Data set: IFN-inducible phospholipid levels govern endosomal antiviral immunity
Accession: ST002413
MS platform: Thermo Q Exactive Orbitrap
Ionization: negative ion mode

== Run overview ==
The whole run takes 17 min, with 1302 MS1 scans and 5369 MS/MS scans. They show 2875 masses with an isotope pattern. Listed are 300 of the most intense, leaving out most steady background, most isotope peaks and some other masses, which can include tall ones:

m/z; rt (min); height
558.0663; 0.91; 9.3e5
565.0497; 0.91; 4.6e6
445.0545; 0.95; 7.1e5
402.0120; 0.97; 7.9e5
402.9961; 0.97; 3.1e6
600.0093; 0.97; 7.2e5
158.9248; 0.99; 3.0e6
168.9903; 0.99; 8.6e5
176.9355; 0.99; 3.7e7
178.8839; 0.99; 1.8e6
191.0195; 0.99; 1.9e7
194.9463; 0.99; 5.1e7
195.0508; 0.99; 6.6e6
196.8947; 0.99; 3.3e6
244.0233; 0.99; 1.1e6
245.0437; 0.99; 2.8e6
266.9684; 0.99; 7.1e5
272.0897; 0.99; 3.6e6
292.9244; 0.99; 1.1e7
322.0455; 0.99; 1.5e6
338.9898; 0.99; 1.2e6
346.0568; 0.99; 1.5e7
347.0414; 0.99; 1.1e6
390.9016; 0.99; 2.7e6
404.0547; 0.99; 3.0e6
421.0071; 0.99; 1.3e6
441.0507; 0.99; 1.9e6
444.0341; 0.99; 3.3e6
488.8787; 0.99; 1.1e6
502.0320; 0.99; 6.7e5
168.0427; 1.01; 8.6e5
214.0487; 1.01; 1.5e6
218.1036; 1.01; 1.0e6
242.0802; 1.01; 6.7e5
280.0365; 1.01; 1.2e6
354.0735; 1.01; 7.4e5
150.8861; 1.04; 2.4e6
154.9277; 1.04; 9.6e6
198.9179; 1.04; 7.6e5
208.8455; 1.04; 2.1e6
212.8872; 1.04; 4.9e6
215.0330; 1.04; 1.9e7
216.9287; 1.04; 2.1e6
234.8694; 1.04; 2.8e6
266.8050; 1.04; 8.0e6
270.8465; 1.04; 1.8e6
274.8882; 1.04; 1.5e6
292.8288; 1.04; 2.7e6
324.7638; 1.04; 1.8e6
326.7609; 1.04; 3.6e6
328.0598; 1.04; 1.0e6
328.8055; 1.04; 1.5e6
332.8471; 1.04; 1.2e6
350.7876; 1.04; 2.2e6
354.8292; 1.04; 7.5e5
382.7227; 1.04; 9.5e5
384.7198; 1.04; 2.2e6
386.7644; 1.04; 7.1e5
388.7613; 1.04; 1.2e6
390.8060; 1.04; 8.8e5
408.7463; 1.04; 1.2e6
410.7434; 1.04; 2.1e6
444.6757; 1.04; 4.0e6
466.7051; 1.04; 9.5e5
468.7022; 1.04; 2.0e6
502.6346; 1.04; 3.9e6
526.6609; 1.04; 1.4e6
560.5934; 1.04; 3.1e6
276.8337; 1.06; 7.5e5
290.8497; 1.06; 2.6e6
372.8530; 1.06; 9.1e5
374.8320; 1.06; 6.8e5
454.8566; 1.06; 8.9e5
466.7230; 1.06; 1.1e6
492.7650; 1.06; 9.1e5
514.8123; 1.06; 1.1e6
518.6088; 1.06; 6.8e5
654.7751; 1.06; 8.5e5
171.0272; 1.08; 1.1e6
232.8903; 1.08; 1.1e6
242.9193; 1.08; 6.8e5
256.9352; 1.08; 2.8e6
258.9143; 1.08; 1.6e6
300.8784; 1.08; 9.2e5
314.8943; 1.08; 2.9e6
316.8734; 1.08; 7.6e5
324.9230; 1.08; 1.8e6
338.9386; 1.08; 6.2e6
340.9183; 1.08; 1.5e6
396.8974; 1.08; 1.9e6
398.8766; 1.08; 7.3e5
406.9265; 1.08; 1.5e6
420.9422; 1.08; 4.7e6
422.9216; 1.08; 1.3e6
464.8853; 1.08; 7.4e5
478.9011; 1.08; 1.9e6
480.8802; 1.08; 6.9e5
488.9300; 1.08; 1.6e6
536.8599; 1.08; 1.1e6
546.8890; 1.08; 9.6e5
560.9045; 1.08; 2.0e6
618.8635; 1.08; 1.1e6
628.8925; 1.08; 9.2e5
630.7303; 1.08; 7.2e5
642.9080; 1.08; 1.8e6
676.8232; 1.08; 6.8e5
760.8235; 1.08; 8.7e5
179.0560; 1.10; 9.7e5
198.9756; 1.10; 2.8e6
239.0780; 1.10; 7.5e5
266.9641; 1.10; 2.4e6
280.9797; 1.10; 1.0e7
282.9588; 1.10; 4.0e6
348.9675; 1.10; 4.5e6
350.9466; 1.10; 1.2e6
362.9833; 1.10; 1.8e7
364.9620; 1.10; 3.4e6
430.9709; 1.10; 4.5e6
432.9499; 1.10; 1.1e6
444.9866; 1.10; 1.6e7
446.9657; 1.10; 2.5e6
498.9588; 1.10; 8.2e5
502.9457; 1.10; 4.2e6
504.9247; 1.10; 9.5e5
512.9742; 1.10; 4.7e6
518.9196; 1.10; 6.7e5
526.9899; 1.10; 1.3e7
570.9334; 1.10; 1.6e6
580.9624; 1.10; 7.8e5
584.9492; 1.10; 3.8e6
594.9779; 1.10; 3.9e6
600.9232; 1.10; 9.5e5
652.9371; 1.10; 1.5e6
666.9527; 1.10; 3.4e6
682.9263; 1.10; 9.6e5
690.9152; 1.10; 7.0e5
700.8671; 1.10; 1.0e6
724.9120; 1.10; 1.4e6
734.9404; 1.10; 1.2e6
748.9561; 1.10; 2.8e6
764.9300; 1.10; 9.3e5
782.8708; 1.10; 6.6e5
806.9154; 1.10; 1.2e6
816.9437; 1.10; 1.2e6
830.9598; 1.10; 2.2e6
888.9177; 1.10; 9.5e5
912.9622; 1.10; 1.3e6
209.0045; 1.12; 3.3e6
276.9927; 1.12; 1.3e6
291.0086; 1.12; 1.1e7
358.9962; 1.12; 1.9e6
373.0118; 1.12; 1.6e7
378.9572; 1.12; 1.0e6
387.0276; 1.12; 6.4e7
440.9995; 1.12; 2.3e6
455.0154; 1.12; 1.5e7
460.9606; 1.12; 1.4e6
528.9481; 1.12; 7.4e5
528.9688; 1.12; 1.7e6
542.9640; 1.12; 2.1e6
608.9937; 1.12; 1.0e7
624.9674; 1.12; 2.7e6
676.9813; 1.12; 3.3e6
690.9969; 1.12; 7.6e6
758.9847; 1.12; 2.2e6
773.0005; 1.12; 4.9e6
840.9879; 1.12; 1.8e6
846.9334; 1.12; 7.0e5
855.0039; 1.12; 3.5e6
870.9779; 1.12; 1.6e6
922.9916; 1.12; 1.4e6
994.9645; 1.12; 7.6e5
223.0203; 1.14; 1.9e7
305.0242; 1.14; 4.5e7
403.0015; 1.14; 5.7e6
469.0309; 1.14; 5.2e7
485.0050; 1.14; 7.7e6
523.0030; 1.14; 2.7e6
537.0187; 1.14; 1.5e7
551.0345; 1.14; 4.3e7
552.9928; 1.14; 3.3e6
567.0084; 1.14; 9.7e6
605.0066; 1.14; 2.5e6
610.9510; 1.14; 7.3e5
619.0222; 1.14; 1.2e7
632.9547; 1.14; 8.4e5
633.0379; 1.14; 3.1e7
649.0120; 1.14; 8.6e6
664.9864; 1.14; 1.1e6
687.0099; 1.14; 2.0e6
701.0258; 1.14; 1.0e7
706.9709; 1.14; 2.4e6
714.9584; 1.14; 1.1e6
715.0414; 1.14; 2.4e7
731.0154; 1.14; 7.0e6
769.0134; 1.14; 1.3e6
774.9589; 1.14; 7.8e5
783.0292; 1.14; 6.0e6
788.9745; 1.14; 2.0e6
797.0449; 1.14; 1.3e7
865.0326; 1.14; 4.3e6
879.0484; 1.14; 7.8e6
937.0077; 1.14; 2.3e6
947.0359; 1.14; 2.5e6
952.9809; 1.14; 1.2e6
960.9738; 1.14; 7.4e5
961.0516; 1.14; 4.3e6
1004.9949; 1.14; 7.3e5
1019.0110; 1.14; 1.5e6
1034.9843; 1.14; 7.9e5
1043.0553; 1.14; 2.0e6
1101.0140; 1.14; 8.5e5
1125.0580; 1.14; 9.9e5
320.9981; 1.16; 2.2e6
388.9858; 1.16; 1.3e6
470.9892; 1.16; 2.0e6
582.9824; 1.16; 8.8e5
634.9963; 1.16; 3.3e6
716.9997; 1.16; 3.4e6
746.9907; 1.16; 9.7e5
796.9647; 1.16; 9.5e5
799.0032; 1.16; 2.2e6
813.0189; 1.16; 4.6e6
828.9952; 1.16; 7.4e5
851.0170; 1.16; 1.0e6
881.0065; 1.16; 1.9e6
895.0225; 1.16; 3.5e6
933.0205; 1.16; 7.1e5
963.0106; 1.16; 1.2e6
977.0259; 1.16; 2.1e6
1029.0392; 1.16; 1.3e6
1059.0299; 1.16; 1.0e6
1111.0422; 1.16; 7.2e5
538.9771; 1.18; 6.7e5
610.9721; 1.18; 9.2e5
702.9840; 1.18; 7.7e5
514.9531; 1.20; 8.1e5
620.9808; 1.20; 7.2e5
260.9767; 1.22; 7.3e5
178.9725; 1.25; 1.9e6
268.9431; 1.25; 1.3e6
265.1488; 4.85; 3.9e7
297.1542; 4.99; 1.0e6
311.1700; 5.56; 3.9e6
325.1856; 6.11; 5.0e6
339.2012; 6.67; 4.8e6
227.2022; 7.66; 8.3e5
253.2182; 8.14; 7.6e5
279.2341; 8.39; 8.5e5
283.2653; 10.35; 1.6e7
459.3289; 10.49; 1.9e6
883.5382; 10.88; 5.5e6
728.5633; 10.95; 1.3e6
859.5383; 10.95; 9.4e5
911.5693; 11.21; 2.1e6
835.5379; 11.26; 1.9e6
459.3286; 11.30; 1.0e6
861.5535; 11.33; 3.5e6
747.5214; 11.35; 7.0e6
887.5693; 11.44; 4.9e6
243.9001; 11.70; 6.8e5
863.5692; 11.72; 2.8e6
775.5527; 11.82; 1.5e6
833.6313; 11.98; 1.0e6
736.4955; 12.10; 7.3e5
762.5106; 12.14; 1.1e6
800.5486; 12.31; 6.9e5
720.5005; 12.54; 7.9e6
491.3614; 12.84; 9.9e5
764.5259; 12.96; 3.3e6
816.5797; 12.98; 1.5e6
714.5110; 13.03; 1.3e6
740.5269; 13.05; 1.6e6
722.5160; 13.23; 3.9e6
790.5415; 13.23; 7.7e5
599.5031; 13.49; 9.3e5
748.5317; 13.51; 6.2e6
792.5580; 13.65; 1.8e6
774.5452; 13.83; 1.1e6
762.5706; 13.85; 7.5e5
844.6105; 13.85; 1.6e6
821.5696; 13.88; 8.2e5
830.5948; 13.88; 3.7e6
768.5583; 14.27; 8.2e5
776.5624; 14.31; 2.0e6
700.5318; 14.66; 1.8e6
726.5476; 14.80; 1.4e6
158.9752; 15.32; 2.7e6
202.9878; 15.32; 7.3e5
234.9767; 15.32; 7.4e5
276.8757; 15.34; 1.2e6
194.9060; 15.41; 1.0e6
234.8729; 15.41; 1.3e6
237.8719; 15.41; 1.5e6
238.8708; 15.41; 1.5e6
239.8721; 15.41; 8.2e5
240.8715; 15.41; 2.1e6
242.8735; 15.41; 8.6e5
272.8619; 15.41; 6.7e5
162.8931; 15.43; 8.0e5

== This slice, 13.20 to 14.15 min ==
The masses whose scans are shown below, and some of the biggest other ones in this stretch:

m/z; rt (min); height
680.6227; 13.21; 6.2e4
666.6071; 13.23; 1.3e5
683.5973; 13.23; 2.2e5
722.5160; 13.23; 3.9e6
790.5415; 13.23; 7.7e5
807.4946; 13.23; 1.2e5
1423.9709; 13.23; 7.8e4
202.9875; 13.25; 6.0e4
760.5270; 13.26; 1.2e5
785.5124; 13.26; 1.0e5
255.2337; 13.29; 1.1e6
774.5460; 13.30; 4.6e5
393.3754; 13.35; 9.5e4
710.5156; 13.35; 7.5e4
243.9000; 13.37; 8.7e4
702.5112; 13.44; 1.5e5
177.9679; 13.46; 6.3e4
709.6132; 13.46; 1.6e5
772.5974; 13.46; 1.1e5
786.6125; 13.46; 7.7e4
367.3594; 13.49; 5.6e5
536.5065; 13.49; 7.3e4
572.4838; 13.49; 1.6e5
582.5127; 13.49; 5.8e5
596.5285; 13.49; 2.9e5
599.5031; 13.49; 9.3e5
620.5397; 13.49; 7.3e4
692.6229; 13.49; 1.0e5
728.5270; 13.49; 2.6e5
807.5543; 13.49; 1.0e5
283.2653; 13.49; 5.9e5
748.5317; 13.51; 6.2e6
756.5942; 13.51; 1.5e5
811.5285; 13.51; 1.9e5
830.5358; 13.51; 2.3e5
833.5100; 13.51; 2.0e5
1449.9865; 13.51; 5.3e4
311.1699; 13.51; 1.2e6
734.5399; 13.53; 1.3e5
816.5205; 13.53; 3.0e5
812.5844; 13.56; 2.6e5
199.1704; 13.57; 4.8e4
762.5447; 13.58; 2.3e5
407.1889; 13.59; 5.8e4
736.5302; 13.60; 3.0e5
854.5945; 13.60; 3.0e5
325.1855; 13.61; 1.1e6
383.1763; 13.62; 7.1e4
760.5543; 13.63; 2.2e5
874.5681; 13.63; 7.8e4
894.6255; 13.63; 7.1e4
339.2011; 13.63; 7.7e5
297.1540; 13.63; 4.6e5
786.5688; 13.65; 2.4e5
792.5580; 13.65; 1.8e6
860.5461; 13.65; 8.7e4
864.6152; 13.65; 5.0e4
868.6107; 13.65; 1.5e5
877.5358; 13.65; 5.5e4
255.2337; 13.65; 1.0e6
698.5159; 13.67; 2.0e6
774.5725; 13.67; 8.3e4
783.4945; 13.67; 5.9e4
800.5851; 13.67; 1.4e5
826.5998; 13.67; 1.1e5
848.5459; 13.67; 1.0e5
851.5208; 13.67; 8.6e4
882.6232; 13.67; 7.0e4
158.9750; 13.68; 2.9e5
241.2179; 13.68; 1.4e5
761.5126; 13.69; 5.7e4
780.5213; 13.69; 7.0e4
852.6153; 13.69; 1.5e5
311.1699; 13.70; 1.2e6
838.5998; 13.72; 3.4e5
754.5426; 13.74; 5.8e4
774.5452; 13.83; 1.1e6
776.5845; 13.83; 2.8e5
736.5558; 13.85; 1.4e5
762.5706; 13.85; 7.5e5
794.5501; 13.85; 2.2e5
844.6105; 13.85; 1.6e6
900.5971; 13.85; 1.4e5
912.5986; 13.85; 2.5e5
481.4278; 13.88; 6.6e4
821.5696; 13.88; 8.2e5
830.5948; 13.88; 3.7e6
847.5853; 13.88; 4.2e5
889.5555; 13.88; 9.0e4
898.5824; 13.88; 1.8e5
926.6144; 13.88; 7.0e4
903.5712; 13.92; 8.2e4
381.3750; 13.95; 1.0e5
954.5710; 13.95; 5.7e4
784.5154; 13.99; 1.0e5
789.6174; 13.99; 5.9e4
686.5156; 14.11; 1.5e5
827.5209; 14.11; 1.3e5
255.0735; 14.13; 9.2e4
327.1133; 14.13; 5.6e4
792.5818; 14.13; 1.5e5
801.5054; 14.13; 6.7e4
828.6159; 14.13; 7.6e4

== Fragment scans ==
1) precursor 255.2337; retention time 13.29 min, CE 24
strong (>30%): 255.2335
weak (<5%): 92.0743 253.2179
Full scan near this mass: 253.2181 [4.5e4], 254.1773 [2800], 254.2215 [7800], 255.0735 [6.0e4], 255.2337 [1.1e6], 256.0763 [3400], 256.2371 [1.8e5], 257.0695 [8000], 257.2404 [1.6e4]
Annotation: Best ion formula, uncertain: C16H31O2-. May be an in-source fragment.

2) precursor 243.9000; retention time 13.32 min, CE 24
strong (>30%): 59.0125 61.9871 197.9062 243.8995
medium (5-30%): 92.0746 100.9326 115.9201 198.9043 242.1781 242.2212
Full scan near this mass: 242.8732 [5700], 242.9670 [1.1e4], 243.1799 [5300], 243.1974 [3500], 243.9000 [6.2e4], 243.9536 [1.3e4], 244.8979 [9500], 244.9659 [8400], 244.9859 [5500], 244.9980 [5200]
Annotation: Reads as inorganic or metal-containing ion. Confidence 0.80.

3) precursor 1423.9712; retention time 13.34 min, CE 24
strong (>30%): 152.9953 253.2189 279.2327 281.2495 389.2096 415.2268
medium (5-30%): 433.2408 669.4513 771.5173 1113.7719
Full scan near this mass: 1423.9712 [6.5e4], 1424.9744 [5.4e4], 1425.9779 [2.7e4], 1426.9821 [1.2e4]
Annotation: Likely formula C79H142O17P2 ([M-H]-, ion C79H141O17P2-). Confidence 0.79.
Peak assignments:
  152.9953 = C3H6O5P-
  279.2327 = C18H31O2-
  281.2495 = C18H33O2-
  389.2096 = C19H34O6P-
  415.2268 = C21H36O6P-

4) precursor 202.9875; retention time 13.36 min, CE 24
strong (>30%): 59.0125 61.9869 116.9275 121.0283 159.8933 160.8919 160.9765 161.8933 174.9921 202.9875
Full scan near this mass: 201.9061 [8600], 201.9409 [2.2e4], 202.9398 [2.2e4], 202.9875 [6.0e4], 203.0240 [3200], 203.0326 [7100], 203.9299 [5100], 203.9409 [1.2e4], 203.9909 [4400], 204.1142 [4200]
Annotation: Reads as inorganic or metal-containing ion. Confidence 0.80.

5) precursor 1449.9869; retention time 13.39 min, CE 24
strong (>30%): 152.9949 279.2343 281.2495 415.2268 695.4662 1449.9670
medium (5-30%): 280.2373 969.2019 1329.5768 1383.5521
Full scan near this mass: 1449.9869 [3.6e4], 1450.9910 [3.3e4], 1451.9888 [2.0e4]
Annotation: A weak lead: CL 72:7, C81H144O17P2, [M-H]-.

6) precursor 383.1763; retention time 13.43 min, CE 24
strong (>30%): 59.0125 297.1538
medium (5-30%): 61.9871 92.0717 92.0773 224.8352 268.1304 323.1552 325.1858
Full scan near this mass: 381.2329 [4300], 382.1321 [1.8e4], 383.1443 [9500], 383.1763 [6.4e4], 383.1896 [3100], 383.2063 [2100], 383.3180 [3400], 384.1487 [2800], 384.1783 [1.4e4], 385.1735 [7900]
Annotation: Mass differences fit C2H4O2 to 323.1552.

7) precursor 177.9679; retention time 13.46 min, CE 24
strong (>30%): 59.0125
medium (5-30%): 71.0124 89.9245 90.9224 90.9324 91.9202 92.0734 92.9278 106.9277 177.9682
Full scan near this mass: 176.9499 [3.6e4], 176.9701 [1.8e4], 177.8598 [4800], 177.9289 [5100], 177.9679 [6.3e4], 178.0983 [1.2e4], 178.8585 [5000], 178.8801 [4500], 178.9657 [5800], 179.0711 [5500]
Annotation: Reads as inorganic or metal-containing ion. Confidence 0.80.

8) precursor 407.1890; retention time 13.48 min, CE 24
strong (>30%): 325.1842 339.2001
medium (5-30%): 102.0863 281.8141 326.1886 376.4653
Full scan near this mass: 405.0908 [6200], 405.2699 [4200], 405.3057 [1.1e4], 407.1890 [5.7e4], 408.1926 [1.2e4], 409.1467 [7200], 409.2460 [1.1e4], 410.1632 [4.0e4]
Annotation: Best ion formula, uncertain: C20H32NaO5S-. Another ion of the same compound would help confirm this. Confidence 0.67.
Peak assignments:
  325.1842 = C18H29O3S- loss of C2H3NaO2
  339.2001 = C19H31O3S- loss of CHNaO2

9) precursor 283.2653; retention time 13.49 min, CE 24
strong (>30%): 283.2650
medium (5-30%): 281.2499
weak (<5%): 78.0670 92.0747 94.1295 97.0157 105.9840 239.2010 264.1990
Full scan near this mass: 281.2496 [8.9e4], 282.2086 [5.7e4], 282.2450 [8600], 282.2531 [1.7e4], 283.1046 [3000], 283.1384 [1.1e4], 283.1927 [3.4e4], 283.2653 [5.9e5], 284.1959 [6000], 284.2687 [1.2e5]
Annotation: Composition C18H35O2-; not identified further. May be an in-source fragment.

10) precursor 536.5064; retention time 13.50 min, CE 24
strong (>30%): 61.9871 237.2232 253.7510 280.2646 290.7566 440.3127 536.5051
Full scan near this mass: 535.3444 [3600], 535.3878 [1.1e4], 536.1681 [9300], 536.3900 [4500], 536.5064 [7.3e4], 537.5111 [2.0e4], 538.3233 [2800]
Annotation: Best ion formula, uncertain: C34H66NO3-.

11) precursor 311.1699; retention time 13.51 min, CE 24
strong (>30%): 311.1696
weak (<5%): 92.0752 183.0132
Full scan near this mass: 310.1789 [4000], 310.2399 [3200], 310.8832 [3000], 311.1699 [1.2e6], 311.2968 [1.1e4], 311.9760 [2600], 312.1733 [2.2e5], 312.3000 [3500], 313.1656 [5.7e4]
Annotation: Likely formula C17H28O3S ([M-H]-, ion C17H27O3S-). A better scan would help confirm this. Confidence 0.91.
Peak assignments:
  183.0132 = C8H7O3S-
  311.1696 = C17H27O3S- (precursor)

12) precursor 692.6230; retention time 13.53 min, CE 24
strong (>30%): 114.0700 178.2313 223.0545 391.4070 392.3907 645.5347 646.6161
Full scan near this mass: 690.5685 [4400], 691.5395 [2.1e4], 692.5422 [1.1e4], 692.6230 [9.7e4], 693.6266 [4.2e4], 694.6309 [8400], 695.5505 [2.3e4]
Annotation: Composition C43H82NO5-; not identified further.

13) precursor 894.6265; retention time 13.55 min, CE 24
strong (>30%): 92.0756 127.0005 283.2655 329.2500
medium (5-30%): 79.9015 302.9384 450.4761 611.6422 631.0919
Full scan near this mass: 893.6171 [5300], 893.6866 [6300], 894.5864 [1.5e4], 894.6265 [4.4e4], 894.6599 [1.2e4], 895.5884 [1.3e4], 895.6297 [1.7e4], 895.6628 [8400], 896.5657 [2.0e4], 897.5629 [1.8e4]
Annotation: Best ion formula, uncertain: C50H89NO10P-. Confidence 0.82.
Peak assignments:
  283.2655 = C18H35O2-
  329.2500 = C22H33O2-

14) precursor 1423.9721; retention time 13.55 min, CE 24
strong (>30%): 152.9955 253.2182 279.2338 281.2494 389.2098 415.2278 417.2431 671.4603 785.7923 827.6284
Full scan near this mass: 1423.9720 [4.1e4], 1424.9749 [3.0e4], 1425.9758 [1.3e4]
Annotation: Best ion formula, uncertain: C79H141O17P2-. Confidence 0.72.
Peak assignments:
  152.9955 = C3H6O5P-
  253.2182 = C16H29O2-
  279.2338 = C18H31O2-
  281.2494 = C18H33O2-
  389.2098 = C19H34O6P-
  415.2278 = C28H31O3-
  417.2431 = C21H38O6P-

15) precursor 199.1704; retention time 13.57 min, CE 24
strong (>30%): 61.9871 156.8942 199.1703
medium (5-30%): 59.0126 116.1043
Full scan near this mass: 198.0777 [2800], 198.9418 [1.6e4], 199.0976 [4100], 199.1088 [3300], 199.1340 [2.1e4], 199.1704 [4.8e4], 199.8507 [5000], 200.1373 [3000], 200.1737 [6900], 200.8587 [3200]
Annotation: Reads as inorganic or metal-containing ion. Confidence 0.80. The spectrum may be mixed.

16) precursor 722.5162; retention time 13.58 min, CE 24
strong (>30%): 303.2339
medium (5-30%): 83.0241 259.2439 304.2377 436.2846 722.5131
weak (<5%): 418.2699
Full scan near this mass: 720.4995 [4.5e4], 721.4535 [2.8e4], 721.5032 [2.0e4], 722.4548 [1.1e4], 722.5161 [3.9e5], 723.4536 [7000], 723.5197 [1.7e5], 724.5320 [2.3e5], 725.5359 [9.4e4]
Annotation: Likely formula C41H74NO7P ([M-H]-, ion C41H73NO7P-). A better scan would help confirm this. Confidence 0.90.
Peak assignments:
  259.2439 = C19H31-
  303.2339 = C20H31O2-
  436.2846 = C21H43NO6P-
  722.5131 = C41H73NO7P- (precursor)

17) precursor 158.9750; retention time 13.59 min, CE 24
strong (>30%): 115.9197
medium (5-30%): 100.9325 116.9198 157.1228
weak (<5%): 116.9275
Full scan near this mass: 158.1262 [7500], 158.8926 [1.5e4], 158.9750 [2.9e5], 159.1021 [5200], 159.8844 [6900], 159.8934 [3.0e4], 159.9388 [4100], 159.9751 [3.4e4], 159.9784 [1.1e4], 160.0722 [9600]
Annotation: Reads as inorganic or metal-containing ion. Confidence 0.80.

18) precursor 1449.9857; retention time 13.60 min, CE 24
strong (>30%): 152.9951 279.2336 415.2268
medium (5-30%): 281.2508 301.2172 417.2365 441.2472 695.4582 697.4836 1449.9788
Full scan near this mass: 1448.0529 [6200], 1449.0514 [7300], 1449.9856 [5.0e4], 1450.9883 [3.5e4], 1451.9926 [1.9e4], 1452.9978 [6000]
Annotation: Best ion formula, uncertain: C81H143O17P2-. Confidence 0.73.
Peak assignments:
  279.2336 = C18H31O2-
  301.2172 = C20H29O2-
  415.2268 = C21H36O6P-
  1449.9788 = C81H143O17P2- (precursor)

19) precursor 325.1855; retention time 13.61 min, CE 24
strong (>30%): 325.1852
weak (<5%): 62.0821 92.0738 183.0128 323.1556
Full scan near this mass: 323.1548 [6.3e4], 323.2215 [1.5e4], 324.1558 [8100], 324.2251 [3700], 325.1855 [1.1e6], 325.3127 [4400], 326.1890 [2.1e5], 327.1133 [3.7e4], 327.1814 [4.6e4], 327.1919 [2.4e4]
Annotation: Composition C18H29O3S-; not identified further. A better scan would help confirm this.

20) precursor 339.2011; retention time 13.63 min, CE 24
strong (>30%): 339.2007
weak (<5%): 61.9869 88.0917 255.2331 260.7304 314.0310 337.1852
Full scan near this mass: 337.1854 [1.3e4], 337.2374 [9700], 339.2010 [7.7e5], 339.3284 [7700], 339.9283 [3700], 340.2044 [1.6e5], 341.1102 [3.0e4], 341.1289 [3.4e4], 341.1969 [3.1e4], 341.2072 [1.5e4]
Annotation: Best ion formula, uncertain: C19H31O3S-. A better scan would help confirm this.

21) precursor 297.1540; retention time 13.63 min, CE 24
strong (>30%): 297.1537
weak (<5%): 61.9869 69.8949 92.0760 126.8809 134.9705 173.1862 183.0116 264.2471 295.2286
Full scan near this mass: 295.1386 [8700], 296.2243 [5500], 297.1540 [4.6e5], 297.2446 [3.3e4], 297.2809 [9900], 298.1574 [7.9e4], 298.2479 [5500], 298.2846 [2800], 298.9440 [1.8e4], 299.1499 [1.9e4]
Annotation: Composition C16H25O3S-; not identified further. A better scan would help confirm this.

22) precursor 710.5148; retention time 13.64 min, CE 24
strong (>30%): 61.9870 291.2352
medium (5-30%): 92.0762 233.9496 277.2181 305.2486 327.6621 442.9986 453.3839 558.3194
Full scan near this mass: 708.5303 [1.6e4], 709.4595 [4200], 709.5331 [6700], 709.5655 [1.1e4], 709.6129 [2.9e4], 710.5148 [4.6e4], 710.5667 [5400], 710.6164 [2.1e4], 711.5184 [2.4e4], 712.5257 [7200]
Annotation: Composition C40H73NO7P-; not identified further. A better scan would help confirm this.

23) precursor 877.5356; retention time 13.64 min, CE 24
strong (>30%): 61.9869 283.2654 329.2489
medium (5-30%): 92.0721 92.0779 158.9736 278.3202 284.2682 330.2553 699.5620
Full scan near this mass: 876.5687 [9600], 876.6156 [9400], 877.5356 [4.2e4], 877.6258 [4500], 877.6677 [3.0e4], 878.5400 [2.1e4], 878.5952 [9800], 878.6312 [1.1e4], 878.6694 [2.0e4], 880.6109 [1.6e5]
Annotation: No annotation.

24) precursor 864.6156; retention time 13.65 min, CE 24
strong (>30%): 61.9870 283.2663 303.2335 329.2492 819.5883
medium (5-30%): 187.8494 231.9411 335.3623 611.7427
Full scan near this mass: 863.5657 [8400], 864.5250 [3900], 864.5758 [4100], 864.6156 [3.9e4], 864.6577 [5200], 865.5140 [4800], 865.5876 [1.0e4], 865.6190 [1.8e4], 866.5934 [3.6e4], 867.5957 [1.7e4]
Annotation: Best ion formula, uncertain: C49H87NO9P-.

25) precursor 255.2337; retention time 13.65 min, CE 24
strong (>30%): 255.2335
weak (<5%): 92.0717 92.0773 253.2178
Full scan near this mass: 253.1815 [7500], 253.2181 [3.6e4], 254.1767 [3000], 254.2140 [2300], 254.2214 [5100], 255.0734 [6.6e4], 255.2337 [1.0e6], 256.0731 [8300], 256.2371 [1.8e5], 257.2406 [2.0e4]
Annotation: Best ion formula, uncertain: C16H31O2-. May be an in-source fragment.

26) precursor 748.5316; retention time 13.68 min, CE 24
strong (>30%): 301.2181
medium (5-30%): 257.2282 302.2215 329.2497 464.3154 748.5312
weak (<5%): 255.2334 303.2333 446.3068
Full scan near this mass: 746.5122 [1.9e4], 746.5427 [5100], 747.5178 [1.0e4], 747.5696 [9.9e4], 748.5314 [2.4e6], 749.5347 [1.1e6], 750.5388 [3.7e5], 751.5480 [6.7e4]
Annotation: Likely formula C43H76NO7P ([M-H]-, ion C43H75NO7P-). Confidence 0.93. Class: Glycerophospholipids. A better scan would help confirm this.
Peak assignments:
  255.2334 = C16H31O2-
  257.2282 = C19H29-
  301.2181 = C20H29O2-
  303.2333 = C20H31O2-
  329.2497 = C22H33O2-
  464.3154 = C23H47NO6P-
  748.5312 = C43H75NO7P- (precursor)

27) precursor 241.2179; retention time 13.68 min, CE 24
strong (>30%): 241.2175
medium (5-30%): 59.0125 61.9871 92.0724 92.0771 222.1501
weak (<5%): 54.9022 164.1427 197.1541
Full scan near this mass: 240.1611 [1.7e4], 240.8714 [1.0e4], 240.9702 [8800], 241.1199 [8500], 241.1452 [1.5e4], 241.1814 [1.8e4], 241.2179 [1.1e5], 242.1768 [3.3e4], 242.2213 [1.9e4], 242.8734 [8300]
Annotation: Composition C15H29O2-; not identified further. May be an in-source fragment.

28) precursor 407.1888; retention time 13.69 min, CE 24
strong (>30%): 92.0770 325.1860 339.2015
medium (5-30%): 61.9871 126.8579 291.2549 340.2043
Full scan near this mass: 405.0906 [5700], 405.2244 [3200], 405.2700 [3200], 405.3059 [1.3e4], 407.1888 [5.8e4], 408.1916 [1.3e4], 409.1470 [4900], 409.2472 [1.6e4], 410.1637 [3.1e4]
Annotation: Best ion formula, uncertain: C20H32NaO5S-. Another ion of the same compound would help confirm this.

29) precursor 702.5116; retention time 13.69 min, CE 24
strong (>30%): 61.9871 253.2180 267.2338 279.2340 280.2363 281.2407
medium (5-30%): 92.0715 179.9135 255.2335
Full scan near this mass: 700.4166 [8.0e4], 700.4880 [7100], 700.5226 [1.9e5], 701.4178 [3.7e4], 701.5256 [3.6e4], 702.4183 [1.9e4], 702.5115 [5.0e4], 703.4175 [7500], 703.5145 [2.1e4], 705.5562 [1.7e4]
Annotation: Composition C38H73NO8P-; not identified further. Confidence 0.97. Class: Glycerophospholipids.
Peak assignments:
  92.0715 = C3H10NO2-
  253.2180 = C16H29O2-
  255.2335 = C16H31O2-
  267.2338 = C17H31O2-
  279.2340 = C18H31O2-

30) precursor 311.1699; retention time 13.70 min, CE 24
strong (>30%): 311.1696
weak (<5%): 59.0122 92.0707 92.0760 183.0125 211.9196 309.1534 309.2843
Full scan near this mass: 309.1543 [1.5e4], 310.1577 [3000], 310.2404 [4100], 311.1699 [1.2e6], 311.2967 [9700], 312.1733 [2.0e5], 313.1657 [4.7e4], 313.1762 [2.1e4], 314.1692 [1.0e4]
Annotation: Likely formula C17H28O3S ([M-H]-, ion C17H27O3S-).

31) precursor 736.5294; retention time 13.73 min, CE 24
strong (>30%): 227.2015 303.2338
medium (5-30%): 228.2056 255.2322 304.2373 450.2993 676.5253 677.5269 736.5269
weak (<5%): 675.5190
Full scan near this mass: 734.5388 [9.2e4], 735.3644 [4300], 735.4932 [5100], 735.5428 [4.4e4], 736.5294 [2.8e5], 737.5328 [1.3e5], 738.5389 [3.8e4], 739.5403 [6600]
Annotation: Likely formula C42H76NO7P ([M-H]-, ion C42H75NO7P-). Confidence 0.96. Class: Glycerophospholipids.
Peak assignments:
  227.2015 = C14H27O2-
  303.2338 = C20H31O2-
  450.2993 = C22H45NO6P-
  736.5269 = C42H75NO7P- (precursor)

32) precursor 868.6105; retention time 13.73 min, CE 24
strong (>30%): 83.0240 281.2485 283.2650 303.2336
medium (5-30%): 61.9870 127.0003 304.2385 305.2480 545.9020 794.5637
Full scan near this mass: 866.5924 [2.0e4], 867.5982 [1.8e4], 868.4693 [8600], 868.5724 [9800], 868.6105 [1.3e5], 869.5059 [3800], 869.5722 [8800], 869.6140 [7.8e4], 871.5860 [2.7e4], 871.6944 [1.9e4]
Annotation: Composition C48H87NO10P-; not identified further.

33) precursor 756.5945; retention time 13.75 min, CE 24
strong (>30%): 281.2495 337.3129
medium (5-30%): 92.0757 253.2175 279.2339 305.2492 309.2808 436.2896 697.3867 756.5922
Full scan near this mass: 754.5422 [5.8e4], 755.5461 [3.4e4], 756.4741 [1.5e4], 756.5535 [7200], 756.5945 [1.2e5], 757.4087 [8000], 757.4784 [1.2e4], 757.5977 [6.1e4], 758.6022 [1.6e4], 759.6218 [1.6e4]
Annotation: Likely the lipid PE O-38:2 (C43H84NO7P, [M-H]-). Confidence 0.89.
Peak assignments:
  253.2175 = C16H29O2-
  279.2339 = C18H31O2-
  281.2495 = C18H33O2-
  305.2492 = C20H33O2-
  309.2808 = C20H37O2-
  337.3129 = C22H41O2-
  756.5922 = C43H83NO7P- (precursor)

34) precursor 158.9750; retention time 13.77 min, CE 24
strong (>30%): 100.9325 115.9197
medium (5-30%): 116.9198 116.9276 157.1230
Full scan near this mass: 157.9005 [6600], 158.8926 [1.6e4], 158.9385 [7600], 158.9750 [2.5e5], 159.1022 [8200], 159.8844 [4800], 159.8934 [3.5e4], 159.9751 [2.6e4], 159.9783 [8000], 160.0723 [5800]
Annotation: Reads as inorganic or metal-containing ion. Confidence 0.80.

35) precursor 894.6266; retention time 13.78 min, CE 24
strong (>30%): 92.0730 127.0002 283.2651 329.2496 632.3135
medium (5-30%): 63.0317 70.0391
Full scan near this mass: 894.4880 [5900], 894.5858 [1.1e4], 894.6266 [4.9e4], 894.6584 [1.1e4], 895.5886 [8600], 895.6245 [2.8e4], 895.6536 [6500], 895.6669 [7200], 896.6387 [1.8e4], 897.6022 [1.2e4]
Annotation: Best ion formula, uncertain: C50H89NO10P-.

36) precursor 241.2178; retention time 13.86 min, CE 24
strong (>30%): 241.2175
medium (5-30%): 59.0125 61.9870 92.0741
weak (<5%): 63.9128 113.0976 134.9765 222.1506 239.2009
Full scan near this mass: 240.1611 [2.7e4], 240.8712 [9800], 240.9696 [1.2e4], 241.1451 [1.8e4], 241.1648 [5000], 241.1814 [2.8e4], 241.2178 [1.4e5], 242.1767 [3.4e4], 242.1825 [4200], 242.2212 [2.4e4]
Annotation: Best ion formula, uncertain: C15H29O2-. May be an in-source fragment.

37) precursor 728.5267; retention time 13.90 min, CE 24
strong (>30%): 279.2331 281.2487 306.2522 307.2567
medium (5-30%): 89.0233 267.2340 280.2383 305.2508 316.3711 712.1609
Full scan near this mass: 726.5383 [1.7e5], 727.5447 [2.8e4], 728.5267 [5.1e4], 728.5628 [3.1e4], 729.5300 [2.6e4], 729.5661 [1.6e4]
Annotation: Likely formula C40H76NO8P ([M-H]-, ion C40H75NO8P-). Confidence 0.83.
Peak assignments:
  267.2340 = C17H31O2-
  279.2331 = C18H31O2-
  281.2487 = C18H33O2-

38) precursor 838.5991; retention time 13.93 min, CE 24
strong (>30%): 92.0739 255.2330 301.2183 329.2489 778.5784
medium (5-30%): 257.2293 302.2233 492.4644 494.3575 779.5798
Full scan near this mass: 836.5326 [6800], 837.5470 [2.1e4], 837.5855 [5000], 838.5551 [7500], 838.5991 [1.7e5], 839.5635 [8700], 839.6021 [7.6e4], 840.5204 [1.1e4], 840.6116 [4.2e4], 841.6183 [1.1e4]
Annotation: Composition C47H85NO9P-; not identified further. Confidence 0.99.
Peak assignments:
  255.2330 = C16H31O2-
  301.2183 = C20H29O2-
  329.2489 = C22H33O2-
  778.5784 = C45H81NO7P- loss of C2H4O2

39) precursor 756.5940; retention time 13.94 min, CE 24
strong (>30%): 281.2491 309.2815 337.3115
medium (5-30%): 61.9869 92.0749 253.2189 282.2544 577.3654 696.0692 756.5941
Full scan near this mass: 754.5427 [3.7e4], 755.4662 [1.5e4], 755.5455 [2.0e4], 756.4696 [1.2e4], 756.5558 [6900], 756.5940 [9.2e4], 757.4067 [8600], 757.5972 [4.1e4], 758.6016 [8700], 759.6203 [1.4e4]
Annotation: Composition C43H83NO7P-; not identified further. Confidence 0.99.
Peak assignments:
  281.2491 = C18H33O2-
  309.2815 = C20H37O2-
  337.3115 = C22H41O2-
  756.5941 = C43H83NO7P- (precursor)

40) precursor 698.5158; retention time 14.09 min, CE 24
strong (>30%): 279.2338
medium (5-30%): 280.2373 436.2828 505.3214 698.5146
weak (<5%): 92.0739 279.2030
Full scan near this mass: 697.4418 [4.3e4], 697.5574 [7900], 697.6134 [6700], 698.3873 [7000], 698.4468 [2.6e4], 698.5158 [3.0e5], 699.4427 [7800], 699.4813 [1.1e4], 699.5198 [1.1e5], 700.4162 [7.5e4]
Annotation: Likely formula C39H74NO7P ([M-H]-, ion C39H73NO7P-). A better scan would help confirm this. Confidence 0.93.
Peak assignments:
  279.2338 = C18H31O2-
  698.5146 = C39H73NO7P- (precursor)

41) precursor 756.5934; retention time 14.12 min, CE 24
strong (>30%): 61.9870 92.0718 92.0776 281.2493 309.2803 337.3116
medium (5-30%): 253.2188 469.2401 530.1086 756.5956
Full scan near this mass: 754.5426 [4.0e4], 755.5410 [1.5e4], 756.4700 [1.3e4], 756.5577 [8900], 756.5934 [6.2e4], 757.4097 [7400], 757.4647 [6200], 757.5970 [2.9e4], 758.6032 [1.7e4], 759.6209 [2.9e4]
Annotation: Best ion formula, uncertain: C43H83NO7P-.

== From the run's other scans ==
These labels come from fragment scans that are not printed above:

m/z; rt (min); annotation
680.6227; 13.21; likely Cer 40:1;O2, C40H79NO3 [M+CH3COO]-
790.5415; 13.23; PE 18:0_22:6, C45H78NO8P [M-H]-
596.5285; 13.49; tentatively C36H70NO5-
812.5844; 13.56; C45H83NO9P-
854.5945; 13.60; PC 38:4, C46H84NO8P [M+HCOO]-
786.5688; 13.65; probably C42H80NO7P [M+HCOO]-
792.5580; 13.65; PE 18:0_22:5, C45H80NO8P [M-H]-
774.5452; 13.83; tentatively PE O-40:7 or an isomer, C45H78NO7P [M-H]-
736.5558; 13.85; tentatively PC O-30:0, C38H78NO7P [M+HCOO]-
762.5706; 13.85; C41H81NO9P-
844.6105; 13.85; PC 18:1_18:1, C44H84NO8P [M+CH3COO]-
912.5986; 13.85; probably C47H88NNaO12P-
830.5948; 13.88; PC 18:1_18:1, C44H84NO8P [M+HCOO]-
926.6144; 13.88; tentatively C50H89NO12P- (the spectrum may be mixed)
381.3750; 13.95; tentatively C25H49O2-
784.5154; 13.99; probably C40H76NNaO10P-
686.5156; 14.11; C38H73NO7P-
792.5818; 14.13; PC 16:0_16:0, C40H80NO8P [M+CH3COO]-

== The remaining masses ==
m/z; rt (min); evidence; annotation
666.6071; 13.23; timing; probably [M+HCOO]- of the molecule that gives 680.6227 (likely Cer 40:1;O2)
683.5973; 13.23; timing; probably [M+NO3]- of the molecule that gives 680.6227 (likely Cer 40:1;O2)
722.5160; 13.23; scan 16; probably C41H74NO7P [M-H]-
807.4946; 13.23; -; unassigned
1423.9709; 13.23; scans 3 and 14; probably C79H142O17P2 [M-H]-
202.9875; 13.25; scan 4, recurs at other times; probably an inorganic or metal-containing ion (perhaps background, or a peak's tail)
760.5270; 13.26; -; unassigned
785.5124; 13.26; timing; probably [M+NO3]- of the molecule that gives 722.5160 (C41H74NO7P)
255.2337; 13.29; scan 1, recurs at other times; tentatively C16H31O2- (perhaps background, or a peak's tail)
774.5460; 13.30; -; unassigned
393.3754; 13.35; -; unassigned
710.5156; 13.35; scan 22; probably C40H73NO7P-
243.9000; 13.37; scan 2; probably an inorganic or metal-containing ion
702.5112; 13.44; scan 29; C38H73NO8P-
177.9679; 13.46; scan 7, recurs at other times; probably an inorganic or metal-containing ion (perhaps background, or a peak's tail)
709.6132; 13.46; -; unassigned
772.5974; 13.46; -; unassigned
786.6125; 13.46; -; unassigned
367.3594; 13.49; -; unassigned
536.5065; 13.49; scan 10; tentatively C34H66NO3-, which with 582.5127, 572.4838 and 599.5031 fits [M-H]- of C34H67NO3
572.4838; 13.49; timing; probably [M+Cl]- of the molecule that gives 536.5065 (tentatively C34H67NO3)
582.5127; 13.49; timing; probably [M+HCOO]- of the molecule that gives 536.5065 (tentatively C34H67NO3)
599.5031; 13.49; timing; probably [M+NO3]- of the molecule that gives 536.5065 (tentatively C34H67NO3)
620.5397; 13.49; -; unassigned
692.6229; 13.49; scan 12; probably C43H82NO5-
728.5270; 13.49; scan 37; probably C40H76NO8P [M-H]-
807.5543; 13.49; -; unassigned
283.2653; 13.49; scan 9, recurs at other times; probably C18H35O2- (perhaps background, or a peak's tail)
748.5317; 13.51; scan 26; probably C43H76NO7P [M-H]-
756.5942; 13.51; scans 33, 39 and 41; likely PE O-38:2, C43H84NO7P [M-H]-
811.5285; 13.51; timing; probably [M+NO3]- of the molecule that gives 748.5317 (C43H76NO7P)
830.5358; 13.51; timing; probably [M-H+CH3COONa]- of the molecule that gives 748.5317 (C43H76NO7P)
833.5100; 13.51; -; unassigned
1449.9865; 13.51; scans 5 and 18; tentatively CL 72:7, C81H144O17P2 [M-H]-
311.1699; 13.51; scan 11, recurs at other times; probably C17H28O3S [M-H]- (perhaps background, or a peak's tail)
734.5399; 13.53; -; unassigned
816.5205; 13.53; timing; probably [M-H+HCOONa]- of the molecule that gives 748.5317 (C43H76NO7P)
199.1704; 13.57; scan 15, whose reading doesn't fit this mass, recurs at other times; unassigned (perhaps background, or a peak's tail)
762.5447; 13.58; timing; probably [M+Na-2H]- of the molecule that gives 786.5688 (C42H80NO7P)
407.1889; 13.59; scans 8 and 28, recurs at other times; tentatively C20H32NaO5S- (perhaps background, or a peak's tail)
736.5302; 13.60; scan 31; probably C42H76NO7P [M-H]-
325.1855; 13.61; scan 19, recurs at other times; probably C18H29O3S- (perhaps background, or a peak's tail)
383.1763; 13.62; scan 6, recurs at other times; unassigned (perhaps background, or a peak's tail)
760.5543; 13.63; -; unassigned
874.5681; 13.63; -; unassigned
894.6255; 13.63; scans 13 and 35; tentatively C50H89NO10P-
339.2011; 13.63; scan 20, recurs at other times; tentatively C19H31O3S- (perhaps background, or a peak's tail)
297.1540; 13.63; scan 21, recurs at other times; probably C16H25O3S- (perhaps background, or a peak's tail)
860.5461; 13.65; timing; probably [M-H+HCOONa]- of the molecule that gives 792.5580 (PE 18:0_22:5)
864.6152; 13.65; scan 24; tentatively C49H87NO9P-
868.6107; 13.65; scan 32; probably C48H87NO10P-
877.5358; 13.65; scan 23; unassigned
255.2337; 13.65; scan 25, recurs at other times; tentatively C16H31O2- (perhaps background, or a peak's tail)
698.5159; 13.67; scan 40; probably C39H74NO7P [M-H]-
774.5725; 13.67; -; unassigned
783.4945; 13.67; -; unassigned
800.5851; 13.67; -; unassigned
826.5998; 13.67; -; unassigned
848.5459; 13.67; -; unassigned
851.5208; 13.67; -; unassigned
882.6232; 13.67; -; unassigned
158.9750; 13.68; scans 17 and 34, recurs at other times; probably an inorganic or metal-containing ion (perhaps background, or a peak's tail)
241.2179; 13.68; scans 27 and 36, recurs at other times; probably C15H29O2- (perhaps background, or a peak's tail)
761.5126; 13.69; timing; probably [M+NO3]- of the molecule that gives 698.5159 (C39H74NO7P)
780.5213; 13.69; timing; probably [M-H+CH3COONa]- of the molecule that gives 698.5159 (C39H74NO7P)
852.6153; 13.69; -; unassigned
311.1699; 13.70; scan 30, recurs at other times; probably C17H28O3S [M-H]- (perhaps background, or a peak's tail)
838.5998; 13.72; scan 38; C47H85NO9P-
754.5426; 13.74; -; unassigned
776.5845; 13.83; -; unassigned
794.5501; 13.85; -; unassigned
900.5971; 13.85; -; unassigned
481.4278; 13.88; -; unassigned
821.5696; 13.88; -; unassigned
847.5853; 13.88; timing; probably [M+NO3]- of the molecule that gives 830.5948 (PC 18:1_18:1)
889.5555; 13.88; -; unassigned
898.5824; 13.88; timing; probably [M+HCOO+HCOONa]- of the molecule that gives 830.5948 (PC 18:1_18:1)
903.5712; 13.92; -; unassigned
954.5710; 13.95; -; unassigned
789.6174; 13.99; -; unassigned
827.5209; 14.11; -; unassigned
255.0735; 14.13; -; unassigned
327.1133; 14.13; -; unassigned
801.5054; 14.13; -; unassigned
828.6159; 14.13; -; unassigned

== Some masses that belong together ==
- At 13.21 min, 3 masses probably come from one molecule, likely Cer 40:1;O2 (C40H79NO3): 680.6227 [M+CH3COO]-, 666.6071 [M+HCOO]- and 683.5973 [M+NO3]-.
- At 13.23 min, 2 masses probably come from one molecule, C41H74NO7P: 722.5160 [M-H]- and 785.5124 [M+NO3]-.
- At 13.49 min, 4 masses probably come from one molecule, C34H67NO3: 536.5065 [M-H]-, 582.5127 [M+HCOO]-, 572.4838 [M+Cl]- and 599.5031 [M+NO3]-.
- At 13.51 min, 4 masses probably come from one molecule, C43H76NO7P: 748.5317 [M-H]-, 811.5285 [M+NO3]-, 816.5205 [M-H+HCOONa]- and 830.5358 [M-H+CH3COONa]-.
- At 13.65 min, 2 masses probably come from one molecule, PE 18:0_22:5 (C45H80NO8P): 792.5580 [M-H]- and 860.5461 [M-H+HCOONa]-.
- At 13.65 min, 2 masses probably come from one molecule, C42H80NO7P: 786.5688 [M+HCOO]- and 762.5447 [M+Na-2H]-.
- At 13.67 min, 3 masses probably come from one molecule, C39H74NO7P: 698.5159 [M-H]-, 761.5126 [M+NO3]- and 780.5213 [M-H+CH3COONa]-.
- At 13.88 min, 3 masses probably come from one molecule, PC 18:1_18:1 (C44H84NO8P): 830.5948 [M+HCOO]-, 847.5853 [M+NO3]- and 898.5824 [M+HCOO+HCOONa]-.